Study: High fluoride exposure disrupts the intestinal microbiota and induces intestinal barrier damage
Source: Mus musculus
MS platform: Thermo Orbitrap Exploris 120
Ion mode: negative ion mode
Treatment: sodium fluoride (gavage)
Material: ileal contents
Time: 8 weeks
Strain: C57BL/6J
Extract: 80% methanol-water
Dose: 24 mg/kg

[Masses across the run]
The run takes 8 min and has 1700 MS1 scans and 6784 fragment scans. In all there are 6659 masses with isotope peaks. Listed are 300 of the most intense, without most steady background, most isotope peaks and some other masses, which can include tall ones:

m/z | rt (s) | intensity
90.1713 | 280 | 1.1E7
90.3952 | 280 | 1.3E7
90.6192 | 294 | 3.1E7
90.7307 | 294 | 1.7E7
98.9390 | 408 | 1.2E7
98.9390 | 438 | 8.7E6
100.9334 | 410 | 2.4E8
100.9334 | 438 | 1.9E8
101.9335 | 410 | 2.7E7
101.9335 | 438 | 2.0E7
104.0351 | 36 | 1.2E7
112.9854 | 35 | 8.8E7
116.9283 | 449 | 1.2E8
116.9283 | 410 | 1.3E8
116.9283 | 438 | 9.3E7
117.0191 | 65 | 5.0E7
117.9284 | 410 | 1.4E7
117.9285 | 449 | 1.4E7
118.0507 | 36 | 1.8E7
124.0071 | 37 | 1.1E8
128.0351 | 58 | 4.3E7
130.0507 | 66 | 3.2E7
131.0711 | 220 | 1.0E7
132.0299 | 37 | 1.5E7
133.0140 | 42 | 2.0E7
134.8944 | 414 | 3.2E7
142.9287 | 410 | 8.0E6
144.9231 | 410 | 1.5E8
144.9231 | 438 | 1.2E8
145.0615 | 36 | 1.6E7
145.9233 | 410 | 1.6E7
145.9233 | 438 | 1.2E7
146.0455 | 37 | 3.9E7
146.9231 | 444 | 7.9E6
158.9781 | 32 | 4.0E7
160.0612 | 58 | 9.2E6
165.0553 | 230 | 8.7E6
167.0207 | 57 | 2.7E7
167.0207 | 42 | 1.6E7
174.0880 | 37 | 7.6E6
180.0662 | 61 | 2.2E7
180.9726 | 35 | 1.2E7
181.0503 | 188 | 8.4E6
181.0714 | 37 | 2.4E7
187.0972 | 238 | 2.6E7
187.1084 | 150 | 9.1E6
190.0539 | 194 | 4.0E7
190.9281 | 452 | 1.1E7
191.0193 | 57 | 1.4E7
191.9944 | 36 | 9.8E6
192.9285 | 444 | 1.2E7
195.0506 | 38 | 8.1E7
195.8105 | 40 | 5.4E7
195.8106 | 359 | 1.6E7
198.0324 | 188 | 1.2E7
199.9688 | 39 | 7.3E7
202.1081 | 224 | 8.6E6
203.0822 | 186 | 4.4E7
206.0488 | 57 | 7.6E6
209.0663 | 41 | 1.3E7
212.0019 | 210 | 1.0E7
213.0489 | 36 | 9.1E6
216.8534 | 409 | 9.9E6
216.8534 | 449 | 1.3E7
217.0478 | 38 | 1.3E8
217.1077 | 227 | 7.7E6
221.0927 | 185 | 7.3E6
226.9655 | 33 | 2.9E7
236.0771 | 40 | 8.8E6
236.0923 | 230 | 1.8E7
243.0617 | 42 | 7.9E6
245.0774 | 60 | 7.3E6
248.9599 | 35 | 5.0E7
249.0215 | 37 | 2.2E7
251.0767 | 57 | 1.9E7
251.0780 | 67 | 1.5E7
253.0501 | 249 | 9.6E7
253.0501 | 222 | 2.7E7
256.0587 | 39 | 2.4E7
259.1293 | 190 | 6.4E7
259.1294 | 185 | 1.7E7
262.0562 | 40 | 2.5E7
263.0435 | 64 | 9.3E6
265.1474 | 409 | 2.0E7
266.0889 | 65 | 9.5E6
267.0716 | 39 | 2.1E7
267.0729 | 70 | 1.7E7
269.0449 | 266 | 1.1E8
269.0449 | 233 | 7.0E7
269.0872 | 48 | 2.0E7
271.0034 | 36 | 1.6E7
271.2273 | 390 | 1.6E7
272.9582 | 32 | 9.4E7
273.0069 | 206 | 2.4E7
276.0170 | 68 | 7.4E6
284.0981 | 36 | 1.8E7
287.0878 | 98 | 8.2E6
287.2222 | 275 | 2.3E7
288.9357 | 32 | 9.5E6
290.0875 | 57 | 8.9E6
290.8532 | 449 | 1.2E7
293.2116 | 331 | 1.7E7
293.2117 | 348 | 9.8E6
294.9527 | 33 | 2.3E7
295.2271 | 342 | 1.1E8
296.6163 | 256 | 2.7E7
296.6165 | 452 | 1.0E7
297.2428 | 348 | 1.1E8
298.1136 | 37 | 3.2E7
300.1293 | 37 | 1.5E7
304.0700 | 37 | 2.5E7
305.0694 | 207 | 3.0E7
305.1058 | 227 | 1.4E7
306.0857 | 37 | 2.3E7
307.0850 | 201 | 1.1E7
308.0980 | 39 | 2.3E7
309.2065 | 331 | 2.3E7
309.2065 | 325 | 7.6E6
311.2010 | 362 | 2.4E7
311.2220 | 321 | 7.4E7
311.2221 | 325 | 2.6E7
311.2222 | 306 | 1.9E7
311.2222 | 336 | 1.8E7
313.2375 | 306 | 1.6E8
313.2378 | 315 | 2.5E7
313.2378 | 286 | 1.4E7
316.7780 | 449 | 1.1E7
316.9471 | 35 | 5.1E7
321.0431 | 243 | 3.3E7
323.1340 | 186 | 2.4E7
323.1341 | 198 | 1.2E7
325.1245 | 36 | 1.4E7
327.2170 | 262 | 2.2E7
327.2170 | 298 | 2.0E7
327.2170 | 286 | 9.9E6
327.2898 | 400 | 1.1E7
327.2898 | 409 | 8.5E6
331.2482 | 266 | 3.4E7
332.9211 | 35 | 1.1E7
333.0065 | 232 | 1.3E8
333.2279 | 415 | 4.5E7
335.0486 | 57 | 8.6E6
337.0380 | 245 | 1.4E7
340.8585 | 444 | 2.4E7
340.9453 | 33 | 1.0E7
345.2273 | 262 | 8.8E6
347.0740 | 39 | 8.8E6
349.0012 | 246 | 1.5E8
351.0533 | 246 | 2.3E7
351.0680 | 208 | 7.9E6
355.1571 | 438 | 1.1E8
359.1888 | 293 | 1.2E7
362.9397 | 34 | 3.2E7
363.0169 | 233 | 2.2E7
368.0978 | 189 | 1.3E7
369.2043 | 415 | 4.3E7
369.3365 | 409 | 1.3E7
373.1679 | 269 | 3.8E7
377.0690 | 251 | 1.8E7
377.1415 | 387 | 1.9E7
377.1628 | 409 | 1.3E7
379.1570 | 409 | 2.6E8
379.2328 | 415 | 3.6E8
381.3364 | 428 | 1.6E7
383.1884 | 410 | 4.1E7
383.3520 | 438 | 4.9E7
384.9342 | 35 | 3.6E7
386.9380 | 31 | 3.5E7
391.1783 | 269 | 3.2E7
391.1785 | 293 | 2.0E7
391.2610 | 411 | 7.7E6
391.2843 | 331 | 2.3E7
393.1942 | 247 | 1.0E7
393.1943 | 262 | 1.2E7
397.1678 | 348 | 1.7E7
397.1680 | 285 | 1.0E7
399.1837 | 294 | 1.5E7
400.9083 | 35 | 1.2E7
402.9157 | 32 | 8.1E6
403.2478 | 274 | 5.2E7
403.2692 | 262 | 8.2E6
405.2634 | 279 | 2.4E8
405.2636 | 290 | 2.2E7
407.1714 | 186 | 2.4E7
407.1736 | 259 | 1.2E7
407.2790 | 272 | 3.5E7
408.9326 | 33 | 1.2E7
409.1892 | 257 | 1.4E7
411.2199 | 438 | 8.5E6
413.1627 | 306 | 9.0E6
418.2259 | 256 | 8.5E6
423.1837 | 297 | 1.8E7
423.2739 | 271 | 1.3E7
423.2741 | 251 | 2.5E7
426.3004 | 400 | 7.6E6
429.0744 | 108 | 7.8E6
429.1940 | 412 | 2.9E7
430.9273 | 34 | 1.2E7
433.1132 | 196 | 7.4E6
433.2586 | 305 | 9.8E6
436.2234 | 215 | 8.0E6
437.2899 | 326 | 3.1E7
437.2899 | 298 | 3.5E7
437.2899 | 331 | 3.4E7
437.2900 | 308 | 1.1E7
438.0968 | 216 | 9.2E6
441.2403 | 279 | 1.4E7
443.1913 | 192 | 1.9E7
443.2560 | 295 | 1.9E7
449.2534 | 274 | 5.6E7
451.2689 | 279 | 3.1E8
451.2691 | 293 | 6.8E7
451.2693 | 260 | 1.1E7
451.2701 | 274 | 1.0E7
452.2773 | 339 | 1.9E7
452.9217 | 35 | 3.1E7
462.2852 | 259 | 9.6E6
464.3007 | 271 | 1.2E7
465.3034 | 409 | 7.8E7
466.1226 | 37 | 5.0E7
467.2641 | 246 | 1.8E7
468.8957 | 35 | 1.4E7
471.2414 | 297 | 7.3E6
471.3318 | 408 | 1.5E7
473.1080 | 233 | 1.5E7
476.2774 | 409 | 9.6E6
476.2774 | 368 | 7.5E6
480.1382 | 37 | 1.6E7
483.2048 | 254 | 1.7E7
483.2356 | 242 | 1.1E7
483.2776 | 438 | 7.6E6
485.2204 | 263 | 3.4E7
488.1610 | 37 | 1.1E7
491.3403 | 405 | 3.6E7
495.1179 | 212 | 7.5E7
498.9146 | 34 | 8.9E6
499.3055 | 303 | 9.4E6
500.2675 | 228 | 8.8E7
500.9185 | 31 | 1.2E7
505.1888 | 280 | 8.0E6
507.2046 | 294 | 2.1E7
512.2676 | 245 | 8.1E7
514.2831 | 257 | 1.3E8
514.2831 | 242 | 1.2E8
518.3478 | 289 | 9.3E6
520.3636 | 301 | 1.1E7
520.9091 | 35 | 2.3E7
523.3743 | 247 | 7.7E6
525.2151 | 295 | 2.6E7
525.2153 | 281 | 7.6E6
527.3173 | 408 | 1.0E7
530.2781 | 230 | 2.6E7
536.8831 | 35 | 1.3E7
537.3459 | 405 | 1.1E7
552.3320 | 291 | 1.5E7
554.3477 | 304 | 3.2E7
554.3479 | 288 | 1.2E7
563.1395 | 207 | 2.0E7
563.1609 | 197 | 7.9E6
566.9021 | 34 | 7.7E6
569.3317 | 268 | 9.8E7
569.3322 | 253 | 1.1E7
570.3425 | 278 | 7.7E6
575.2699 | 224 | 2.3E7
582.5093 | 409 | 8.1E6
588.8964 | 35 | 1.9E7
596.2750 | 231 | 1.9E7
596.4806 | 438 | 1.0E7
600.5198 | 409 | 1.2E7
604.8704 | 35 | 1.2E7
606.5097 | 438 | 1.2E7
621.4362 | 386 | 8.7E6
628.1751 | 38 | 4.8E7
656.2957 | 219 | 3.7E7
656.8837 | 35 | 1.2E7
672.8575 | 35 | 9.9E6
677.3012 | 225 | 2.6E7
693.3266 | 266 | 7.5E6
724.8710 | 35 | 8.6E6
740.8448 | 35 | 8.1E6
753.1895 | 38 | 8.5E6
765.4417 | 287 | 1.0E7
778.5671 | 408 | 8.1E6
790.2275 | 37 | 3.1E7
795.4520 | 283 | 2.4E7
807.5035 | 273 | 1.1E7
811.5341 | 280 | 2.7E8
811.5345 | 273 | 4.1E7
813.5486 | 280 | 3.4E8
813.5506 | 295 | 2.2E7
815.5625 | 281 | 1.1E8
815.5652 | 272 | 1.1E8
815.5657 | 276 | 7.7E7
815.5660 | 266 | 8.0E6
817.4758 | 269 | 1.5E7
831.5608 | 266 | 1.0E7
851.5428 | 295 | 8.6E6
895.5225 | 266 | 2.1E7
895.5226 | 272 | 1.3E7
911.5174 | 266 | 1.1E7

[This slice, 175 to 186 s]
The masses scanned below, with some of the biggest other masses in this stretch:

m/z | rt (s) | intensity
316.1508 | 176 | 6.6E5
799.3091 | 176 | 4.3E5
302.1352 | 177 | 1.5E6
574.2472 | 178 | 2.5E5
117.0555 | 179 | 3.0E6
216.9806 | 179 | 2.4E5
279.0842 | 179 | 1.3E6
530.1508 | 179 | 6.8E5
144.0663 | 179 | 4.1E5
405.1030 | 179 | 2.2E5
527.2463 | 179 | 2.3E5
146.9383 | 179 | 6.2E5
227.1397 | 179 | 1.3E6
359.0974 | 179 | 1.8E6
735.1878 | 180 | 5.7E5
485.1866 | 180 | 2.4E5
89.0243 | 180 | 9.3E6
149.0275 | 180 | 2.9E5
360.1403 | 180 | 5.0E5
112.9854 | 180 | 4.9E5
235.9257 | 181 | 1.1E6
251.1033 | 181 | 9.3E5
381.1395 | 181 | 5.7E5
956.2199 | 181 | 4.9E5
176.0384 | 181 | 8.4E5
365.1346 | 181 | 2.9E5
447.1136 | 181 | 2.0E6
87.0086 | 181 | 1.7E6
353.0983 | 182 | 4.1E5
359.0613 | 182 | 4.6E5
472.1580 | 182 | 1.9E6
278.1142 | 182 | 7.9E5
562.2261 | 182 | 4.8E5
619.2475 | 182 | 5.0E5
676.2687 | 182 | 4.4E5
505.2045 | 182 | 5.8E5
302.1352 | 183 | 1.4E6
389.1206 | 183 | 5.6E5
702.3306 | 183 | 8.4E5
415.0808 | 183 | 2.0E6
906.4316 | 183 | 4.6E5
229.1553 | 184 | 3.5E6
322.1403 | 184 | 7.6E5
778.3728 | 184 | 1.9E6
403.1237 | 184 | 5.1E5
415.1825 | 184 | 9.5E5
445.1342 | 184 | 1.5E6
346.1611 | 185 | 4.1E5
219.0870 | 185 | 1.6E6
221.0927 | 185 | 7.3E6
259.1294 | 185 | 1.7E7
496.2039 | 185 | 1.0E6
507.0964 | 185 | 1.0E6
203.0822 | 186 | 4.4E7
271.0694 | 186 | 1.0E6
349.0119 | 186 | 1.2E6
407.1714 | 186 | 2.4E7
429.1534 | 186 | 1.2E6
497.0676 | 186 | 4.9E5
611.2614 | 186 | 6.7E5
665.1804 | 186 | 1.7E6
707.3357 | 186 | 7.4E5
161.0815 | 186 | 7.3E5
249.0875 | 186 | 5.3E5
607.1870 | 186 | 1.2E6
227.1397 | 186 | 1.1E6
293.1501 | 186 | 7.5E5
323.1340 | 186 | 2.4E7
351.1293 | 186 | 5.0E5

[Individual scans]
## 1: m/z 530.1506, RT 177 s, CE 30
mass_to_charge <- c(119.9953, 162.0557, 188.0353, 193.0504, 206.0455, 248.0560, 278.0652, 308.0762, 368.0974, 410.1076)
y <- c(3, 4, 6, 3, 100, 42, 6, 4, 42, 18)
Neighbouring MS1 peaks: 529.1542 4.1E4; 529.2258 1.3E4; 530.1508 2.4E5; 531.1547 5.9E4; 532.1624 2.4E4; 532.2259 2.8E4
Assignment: Composition C22H28NO14-; not identified further.

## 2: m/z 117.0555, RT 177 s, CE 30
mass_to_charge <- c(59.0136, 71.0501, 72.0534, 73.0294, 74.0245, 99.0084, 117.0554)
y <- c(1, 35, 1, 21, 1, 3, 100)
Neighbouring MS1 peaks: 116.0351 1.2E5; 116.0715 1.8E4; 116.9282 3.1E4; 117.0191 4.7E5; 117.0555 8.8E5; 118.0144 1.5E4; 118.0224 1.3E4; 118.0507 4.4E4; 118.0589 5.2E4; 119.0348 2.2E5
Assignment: Losses from the precursor: CH2O2 to 71.0501. Composition C5H9O3-; not identified further. A better scan would help confirm this.

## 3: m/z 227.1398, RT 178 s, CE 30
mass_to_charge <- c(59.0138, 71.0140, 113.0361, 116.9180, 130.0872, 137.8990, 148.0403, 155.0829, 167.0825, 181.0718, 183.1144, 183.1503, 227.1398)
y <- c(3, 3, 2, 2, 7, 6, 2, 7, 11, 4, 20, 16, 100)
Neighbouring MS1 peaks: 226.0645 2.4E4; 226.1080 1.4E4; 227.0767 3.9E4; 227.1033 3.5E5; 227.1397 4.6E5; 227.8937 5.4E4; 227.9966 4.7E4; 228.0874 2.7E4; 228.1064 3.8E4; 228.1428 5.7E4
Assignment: Losses from the precursor: CO2 to 183.1503. Tentatively Pro-ile, CCC(C)C(NC(=O)C1CCCN1)C(=O)O or a related isomer (C11H20N2O3, [M-H]-). Likely class: Carboxylic acids and derivatives. A better scan would help confirm this. The spectrum may be mixed.
Structure candidates for C11H20N2O3 [M-H]-, most likely first:
  Pro-ile, CCC(C)C(NC(=O)C1CCCN1)C(=O)O: 0.47
  2-methyl-2-(pyrrolidine-2-carbonylamino)pentanoic acid, CCCC(C)(NC(=O)C1CCCN1)C(=O)O: 0.04
  none of these: 0.49

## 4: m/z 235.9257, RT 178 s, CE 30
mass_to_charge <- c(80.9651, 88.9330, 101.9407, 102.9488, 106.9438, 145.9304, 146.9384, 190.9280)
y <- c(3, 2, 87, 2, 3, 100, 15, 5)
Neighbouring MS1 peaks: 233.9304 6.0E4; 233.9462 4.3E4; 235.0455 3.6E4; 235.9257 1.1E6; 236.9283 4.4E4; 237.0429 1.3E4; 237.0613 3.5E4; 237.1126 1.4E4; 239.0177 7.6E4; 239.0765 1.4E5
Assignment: Likely inorganic or metal-containing ion.

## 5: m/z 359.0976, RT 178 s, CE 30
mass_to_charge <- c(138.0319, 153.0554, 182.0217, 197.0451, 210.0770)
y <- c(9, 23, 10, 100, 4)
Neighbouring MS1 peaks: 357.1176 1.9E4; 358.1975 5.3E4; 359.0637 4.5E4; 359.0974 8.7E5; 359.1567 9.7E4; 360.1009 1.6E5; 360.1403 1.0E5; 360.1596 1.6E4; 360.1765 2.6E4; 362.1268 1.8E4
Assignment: Fragments: 197.0451 C9H9O5-, 153.0554 C8H9O3-. Ion C15H19O10-, likely [M-H]- of C15H20O10; structure open.
Structure candidates for C15H20O10 [M-H]-, most likely first:
  Glucosyringic acid, COc1cc(C(=O)O)cc(OC)c1OC1OC(CO)C(O)C(O)C1O: 0.19
  none of these: 0.81

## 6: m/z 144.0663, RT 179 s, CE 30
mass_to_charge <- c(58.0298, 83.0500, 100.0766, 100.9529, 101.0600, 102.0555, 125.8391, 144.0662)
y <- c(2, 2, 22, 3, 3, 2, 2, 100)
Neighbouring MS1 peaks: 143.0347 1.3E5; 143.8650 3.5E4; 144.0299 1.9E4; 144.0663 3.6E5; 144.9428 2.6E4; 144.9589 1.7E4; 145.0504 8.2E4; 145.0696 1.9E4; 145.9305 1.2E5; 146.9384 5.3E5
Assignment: Ion C6H10NO3-, likely [M-H]- of C6H11NO3; structure open.

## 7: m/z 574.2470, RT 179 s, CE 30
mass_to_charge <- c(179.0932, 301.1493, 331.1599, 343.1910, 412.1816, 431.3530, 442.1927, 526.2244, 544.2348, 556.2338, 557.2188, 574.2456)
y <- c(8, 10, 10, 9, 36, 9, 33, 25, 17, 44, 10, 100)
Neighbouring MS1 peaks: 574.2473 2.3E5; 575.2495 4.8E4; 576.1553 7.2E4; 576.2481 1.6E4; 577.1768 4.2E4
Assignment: Fragments: 544.2348 C21H34N7O10-, 526.2244 C21H32N7O9-, 442.1927 C18H28N5O8-, 412.1816 C16H30NO11-. Ion C22H36N7O11-, likely [M-H]- of C22H37N7O11; structure open.

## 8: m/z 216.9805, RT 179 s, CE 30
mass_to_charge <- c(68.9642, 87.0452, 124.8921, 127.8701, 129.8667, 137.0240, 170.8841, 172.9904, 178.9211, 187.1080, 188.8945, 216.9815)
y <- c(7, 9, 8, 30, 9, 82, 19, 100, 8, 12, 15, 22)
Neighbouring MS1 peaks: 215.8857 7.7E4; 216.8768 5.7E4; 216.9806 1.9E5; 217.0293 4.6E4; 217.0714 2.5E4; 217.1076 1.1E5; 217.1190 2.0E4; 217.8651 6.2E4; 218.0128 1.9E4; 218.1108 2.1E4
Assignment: Ion C7H5O6S-, likely [M-H]- of C7H6O6S; structure open.

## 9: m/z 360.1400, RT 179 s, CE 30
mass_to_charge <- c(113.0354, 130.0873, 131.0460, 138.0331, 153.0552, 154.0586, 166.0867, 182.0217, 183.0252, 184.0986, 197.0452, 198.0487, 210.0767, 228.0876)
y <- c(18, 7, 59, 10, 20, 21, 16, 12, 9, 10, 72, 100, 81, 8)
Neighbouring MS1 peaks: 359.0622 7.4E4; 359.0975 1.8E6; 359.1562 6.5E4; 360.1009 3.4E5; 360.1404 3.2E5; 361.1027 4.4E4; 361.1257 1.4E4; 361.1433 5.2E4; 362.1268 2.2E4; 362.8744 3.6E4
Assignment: Assigned product ions: 210.0767 C10H12NO4-, 197.0452 C9H9O5-, 153.0552 C8H9O3-, 131.0460 C4H7N2O3-. Composition C14H22N3O8-; not identified further. Likely class: Polypeptides.

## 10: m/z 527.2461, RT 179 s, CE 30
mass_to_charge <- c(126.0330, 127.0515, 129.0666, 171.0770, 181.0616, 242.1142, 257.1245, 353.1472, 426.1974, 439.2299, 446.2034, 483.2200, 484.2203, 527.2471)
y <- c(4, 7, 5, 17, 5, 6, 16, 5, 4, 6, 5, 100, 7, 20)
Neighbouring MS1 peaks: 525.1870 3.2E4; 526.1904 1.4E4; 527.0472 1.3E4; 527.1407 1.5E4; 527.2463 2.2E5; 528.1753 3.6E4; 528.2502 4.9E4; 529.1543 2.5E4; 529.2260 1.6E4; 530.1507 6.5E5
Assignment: Peaks explained: 483.2200 C20H31N6O8-, 171.0770 C7H11N2O3-. Ion C22H35N6O9-, likely [M-H]- of C22H36N6O9; structure open. Likely class: Polypeptides.

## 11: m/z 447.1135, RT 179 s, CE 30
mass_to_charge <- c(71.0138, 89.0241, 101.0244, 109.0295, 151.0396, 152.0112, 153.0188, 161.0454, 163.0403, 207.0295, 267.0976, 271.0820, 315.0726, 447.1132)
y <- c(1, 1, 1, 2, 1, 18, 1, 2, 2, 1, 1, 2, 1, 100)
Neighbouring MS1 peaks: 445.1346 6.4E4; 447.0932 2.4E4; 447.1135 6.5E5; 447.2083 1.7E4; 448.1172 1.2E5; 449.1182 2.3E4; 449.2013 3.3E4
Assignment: Fragment formulas: 271.0820 C12H15O7-, 163.0403 C9H7O3-, 161.0454 C6H9O5-, 109.0295 C6H5O2-. Tentatively O=C(O)c1cc(OC2OC(CO)C(O)C(O)C2OC2OCC(O)(CO)C2O)ccc1O or a related isomer (C18H24O13, [M-H]-). Likely class: Organooxygen compounds.
Structure candidates for C18H24O13 [M-H]-, most likely first:
  O=C(O)c1cc(OC2OC(CO)C(O)C(O)C2OC2OCC(O)(CO)C2O)ccc1O: 0.34
  none of these: 0.66

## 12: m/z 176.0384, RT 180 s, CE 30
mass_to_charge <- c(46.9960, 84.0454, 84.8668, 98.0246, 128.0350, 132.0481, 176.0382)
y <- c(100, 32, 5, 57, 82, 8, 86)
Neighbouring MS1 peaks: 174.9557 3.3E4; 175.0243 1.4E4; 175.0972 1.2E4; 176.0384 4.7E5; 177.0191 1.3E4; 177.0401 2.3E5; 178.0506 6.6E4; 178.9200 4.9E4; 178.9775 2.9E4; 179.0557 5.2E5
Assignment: [M-H]-, C6H11NO3S, C(=O)(O)C(CCSC)NC=O, N-formyl-l-methionine [level 2]. Compound class: Organic acids and derivatives / Carboxylic acids and derivatives.

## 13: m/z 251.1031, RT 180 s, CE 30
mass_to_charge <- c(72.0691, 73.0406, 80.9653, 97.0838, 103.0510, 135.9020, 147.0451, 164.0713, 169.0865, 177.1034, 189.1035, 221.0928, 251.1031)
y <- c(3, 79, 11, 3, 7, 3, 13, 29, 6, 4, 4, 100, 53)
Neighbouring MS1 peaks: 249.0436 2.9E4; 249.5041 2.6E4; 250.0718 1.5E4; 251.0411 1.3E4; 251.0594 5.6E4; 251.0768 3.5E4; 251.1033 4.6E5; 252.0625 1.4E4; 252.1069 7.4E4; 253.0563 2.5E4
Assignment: Losses from the precursor: CH2O to 221.0928. Assigned product ions: 221.0928 C11H13N2O3-, 164.0713 C9H10NO2-, 73.0406 C2H5N2O-. [M-H]- of C12H16N2O4; probably Ser-phe, NC(CO)C(=O)NC(Cc1ccccc1)C(=O)O or a near isomer. Likely class: Carboxylic acids and derivatives.

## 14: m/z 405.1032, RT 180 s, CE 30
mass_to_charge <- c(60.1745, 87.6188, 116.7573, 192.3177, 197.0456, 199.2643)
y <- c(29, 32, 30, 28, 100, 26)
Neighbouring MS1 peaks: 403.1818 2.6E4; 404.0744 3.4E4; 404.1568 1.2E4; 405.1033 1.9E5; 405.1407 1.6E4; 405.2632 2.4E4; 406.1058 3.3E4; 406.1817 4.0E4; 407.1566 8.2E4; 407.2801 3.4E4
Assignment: Comes out with scan 5, and together they fit one molecule, C15H20O10, as [M-H]- there and [M+HCOO]- here. The ion is then C16H21O12-.

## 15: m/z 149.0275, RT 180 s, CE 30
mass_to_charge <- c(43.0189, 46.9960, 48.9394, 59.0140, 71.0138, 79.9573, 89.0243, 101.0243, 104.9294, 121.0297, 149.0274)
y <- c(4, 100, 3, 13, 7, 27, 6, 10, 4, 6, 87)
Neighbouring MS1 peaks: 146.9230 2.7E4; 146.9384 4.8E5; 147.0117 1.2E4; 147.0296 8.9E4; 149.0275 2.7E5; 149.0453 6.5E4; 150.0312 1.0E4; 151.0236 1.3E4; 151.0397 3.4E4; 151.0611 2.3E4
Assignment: Losses from the precursor: CH4S to 101.0243. Fragment formulas: 101.0243 C4H5O3-, 89.0243 C3H5O3-, 71.0138 C3H3O2-, 59.0140 C2H3O2-, 46.9960 CH3S-. [M-H]- of C5H10O3S, probably 2-hydroxy-4-(methylthio)butanoate, CSCCC(O)C(=O)O.
Structure candidates for C5H10O3S [M-H]-, most likely first:
  2-hydroxy-4-(methylthio)butanoate, CSCCC(O)C(=O)O: 0.76
  none of these: 0.24

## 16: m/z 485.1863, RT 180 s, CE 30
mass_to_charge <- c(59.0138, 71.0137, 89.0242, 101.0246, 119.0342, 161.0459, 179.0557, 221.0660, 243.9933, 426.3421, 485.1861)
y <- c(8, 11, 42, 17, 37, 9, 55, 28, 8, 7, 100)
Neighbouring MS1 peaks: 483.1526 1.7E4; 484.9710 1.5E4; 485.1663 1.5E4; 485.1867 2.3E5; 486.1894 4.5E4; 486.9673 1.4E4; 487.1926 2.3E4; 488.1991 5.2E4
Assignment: Assigned product ions: 179.0557 C6H11O6-, 119.0342 C4H7O4-, 89.0242 C3H5O3-. Composition C19H33O14-; not identified further.

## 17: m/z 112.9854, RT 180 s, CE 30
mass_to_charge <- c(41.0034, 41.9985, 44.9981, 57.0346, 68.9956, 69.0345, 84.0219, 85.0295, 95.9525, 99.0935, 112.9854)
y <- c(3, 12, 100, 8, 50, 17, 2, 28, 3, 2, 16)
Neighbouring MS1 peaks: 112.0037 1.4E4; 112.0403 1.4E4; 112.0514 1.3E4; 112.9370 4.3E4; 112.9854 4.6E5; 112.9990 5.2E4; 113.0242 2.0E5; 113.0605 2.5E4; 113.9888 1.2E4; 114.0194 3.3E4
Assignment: Losses from the precursor: CO2 to 68.9956. Ion C2F3O2-, likely [M-H]- of C2HF3O2; structure open. Some main peaks are unassigned, so the spectrum may be mixed.

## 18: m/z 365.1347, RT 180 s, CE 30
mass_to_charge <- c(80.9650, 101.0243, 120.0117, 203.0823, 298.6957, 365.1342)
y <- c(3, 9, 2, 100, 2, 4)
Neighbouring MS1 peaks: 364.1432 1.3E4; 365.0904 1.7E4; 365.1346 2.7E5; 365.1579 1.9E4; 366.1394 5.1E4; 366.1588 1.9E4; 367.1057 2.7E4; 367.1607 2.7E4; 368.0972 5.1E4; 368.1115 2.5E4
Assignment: Losses from the precursor: C6H10O5 to 203.0823. Fragments: 203.0823 C11H11N2O2-, 101.0243 C4H5O3-. Tentative composition C17H21N2O7-.

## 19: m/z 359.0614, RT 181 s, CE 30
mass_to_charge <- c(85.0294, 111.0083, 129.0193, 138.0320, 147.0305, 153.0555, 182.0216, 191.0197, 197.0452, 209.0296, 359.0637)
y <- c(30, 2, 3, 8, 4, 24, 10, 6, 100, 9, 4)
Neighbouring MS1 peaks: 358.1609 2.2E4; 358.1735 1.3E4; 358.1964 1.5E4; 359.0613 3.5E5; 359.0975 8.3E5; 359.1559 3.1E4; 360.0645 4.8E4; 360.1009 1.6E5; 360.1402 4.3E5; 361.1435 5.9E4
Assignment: Composition C14H15O11-; not identified further.

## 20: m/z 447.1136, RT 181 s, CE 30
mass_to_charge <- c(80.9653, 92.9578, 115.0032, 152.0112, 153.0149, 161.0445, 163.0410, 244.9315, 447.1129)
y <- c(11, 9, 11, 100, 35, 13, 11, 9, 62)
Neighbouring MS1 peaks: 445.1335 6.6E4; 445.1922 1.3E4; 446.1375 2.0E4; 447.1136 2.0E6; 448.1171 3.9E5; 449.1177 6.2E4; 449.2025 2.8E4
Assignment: Ion C18H23O13-, likely [M-H]- of C18H24O13; structure open. A better scan would help confirm this.
Structure candidates for C18H24O13 [M-H]-, most likely first:
  O=C(O)c1ccc(OC2OC(COC3OCC(O)C(O)C3O)C(O)C(O)C2O)c(O)c1: 0.23
  O=C(O)c1cc(OC2OC(CO)C(O)C(O)C2OC2OCC(O)(CO)C2O)ccc1O: 0.05
  O=C(O)c1ccc(O)c(OC2OCC(OC3OC(CO)C(O)C(O)C3O)C(O)C2O)c1 (in silico): 0.03
  none of these: 0.69

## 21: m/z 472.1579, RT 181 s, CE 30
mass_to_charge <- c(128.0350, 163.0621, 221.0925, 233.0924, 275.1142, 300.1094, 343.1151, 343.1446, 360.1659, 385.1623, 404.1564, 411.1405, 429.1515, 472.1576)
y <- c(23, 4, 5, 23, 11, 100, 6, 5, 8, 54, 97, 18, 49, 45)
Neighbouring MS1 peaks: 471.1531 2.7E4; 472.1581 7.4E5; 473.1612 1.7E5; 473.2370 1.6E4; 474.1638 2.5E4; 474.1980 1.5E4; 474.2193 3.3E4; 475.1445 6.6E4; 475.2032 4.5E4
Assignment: Ion C20H22N7O7-, likely [M-H]- of C20H23N7O7; structure open. Likely class: Carboxylic acids and derivatives.
Structure candidates for C20H23N7O7 [M-H]-, most likely first:
  N=c1nc(O)c2c([nH]1)N=CC(CNc1ccc(C(=O)NC(CCC(=O)O)C(=O)O)cc1)N2CO: 0.14
  CN1C(=O)c2nc(N)nc(=O)n2CC1CNc1ccc(C(=O)NC(CCC(=O)O)C(=O)O)cc1: 0.07
  Nc1nc(O)c2c(n1)NC(CNc1ccc(C(=O)NC(CCC(=O)O)C(=O)O)cc1)CN2C=O: 0.04
  none of these: 0.75

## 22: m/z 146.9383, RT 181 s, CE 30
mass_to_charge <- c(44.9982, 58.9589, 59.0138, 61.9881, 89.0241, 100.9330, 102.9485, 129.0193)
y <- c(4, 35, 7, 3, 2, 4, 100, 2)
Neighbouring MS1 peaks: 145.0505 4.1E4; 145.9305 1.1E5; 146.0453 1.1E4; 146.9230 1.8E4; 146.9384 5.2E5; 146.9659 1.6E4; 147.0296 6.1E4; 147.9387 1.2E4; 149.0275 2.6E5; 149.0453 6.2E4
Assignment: Probably not a sample metabolite as such: iron adduct ion, FeC2H3O4-.

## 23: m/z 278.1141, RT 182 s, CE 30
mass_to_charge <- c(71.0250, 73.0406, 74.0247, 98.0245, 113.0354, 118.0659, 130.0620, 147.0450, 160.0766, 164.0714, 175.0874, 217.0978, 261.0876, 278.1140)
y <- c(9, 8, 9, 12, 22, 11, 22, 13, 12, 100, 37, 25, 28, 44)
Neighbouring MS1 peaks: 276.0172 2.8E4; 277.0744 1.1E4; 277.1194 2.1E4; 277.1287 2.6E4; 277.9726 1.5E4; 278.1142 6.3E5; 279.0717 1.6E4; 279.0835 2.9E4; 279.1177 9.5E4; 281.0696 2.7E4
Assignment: Composition C13H16N3O4-; not identified further. Likely class: Carboxylic acids and derivatives.

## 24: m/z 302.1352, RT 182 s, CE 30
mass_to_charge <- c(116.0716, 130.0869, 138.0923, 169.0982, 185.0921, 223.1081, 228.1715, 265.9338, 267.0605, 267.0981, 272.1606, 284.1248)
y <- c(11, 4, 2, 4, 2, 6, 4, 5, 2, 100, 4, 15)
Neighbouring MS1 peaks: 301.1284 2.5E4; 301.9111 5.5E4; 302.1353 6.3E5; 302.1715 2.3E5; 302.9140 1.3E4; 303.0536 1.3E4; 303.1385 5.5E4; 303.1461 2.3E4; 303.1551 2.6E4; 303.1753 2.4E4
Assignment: Assigned ions: 284.1248 C12H18N3O5-, 267.0981 C12H15N2O5-, 116.0716 C5H10NO2-. Ion C12H20N3O6-, likely [M-H]- of C12H21N3O6; structure open. Likely class: Polypeptides.
Structure candidates for C12H21N3O6 [M-H]-, most likely first:
  Asp-Gly-Leu, CC(C)CC(NC(=O)CNC(=O)C(N)CC(=O)O)C(=O)O: 0.18
  Asp-Gly-Ile, CCC(C)C(NC(=O)CNC(=O)C(N)CC(=O)O)C(=O)O: 0.08
  none of these: 0.74

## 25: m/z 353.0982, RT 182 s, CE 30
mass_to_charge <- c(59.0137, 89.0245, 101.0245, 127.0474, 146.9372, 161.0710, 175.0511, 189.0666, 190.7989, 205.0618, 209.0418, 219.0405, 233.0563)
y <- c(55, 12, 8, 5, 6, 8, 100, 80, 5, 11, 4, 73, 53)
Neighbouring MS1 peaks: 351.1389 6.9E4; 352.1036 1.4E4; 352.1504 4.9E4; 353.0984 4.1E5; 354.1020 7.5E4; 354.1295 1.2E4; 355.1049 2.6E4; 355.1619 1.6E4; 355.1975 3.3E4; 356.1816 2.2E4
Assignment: Ion C15H17N2O8-, likely [M+CH3COO]- of C13H14N2O6; structure open. Another ion of the same compound would help confirm this.

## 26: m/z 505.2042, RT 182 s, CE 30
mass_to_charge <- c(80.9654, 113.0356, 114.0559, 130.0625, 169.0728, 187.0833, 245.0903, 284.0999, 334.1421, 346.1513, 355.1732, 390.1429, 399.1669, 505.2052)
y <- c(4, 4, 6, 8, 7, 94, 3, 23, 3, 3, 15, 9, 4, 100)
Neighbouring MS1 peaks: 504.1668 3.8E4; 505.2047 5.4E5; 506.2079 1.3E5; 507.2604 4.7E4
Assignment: Ion C22H29N6O8-, likely [M-H]- of C22H30N6O8; structure open. Likely class: Polypeptides.
Structure candidates for C22H30N6O8 [M-H]-, most likely first:
  NCC(=O)NCC(=O)NCC(=O)NCC(=O)NC(Cc1ccc(O)cc1)C(=O)N1CCCC1C(=O)O (in silico): 0.20
  none of these: 0.80

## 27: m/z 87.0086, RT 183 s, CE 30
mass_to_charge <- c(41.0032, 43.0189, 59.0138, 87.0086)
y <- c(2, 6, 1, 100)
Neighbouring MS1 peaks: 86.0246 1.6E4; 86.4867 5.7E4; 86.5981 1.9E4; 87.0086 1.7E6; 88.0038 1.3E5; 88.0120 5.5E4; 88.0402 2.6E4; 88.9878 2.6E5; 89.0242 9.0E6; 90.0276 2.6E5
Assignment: Composition C3H3O3-; not identified further. May be an in-source fragment.

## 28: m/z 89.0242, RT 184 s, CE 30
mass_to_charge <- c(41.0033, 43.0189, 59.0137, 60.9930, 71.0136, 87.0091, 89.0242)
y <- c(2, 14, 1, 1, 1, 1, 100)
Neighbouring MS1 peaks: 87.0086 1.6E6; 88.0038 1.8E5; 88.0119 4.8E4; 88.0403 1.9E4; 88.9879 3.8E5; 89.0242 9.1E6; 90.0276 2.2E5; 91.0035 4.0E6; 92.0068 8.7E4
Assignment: Fragment formulas: 59.0137 C2H3O2-, 43.0189 C2H3O-, 41.0033 C2HO-. Composition C3H5O3-; not identified further. May be an in-source fragment.

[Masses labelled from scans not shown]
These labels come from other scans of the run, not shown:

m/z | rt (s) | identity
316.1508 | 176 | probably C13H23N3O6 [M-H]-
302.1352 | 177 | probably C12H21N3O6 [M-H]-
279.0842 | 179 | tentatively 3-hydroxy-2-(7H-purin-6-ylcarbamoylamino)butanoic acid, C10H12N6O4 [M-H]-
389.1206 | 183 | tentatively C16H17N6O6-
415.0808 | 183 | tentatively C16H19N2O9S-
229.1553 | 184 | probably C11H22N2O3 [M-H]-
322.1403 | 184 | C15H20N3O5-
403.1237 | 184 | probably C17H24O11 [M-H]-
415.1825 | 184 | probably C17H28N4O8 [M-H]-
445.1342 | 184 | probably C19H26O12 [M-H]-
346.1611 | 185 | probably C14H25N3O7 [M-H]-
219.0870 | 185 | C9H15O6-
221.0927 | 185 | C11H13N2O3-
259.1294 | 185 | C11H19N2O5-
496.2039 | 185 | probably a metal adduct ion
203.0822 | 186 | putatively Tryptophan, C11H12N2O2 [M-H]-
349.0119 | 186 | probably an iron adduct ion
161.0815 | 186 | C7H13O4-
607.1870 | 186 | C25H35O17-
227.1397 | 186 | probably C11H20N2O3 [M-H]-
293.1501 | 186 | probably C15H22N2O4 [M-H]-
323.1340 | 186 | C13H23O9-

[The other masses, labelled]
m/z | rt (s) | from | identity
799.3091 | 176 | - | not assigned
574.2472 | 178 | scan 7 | probably C22H37N7O11 [M-H]-
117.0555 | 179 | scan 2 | probably C5H9O3-
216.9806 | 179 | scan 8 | probably C7H6O6S [M-H]-
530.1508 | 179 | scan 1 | C22H28NO14-
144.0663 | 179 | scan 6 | probably C6H11NO3 [M-H]-
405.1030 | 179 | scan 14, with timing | probably [M+HCOO]- of the molecule that gives 359.0974 (C15H20O10)
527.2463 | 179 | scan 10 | probably C22H36N6O9 [M-H]-
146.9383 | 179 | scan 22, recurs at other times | probably an iron adduct ion (perhaps background, or a peak's tail)
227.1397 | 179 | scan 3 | tentatively Pro-ile or an isomer, C11H20N2O3 [M-H]- (the spectrum may be mixed)
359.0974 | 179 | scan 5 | probably C15H20O10 [M-H]-
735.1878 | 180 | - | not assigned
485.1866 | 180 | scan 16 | C19H33O14-
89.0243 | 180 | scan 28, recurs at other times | C3H5O3- (perhaps background, or a peak's tail)
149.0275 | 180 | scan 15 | likely 2-hydroxy-4-(methylthio)butanoate, C5H10O3S [M-H]-
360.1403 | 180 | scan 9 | C14H22N3O8-
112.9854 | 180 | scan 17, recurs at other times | probably C2HF3O2 [M-H]- (the spectrum may be mixed) (perhaps background, or a peak's tail)
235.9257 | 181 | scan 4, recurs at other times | probably an inorganic or metal-containing ion (perhaps background, or a peak's tail)
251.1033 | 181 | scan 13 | likely Ser-phe or an isomer, C12H16N2O4 [M-H]-
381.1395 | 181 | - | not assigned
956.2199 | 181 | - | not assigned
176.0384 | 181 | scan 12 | putatively N-formyl-l-methionine, C6H11NO3S [M-H]-
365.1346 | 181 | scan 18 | tentatively C17H21N2O7-
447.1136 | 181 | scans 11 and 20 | tentatively O=C(O)c1cc(OC2OC(CO)C(O)C(O)C2OC2OCC(O)(CO)C2O)ccc1O or an isomer, C18H24O13 [M-H]-
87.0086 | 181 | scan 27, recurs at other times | C3H3O3- (perhaps background, or a peak's tail)
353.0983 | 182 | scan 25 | probably C13H14N2O6 [M+CH3COO]-
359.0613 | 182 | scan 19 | C14H15O11-
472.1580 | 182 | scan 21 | probably C20H23N7O7 [M-H]-
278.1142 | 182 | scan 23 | C13H16N3O4-
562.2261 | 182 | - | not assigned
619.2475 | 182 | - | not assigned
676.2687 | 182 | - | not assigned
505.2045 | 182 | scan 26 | probably C22H30N6O8 [M-H]-
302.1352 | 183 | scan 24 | probably C12H21N3O6 [M-H]-
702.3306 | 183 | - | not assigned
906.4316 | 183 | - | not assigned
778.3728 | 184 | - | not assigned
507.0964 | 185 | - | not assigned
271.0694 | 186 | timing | probably [M-H+HCOONa]- of the molecule that gives 203.0822 (putatively Tryptophan)
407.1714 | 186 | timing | probably [2M-H]- of the molecule that gives 203.0822 (putatively Tryptophan)
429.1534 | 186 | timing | probably [2M+Na-2H]- of the molecule that gives 203.0822 (putatively Tryptophan)
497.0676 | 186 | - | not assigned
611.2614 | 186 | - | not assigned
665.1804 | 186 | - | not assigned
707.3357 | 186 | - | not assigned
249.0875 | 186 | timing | probably [M+HCOO]- of the molecule that gives 203.0822 (putatively Tryptophan)
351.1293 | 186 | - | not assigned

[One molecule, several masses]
- At 179 s, 2 masses probably come from one molecule, C15H20O10: 359.0974 [M-H]- and 405.1030 [M+HCOO]-.
- At 186 s, 5 masses probably come from one molecule, putatively Tryptophan (C11H12N2O2): 203.0822 [M-H]-, 249.0875 [M+HCOO]-, 271.0694 [M-H+HCOONa]-, 407.1714 [2M-H]- and 429.1534 [2M+Na-2H]-.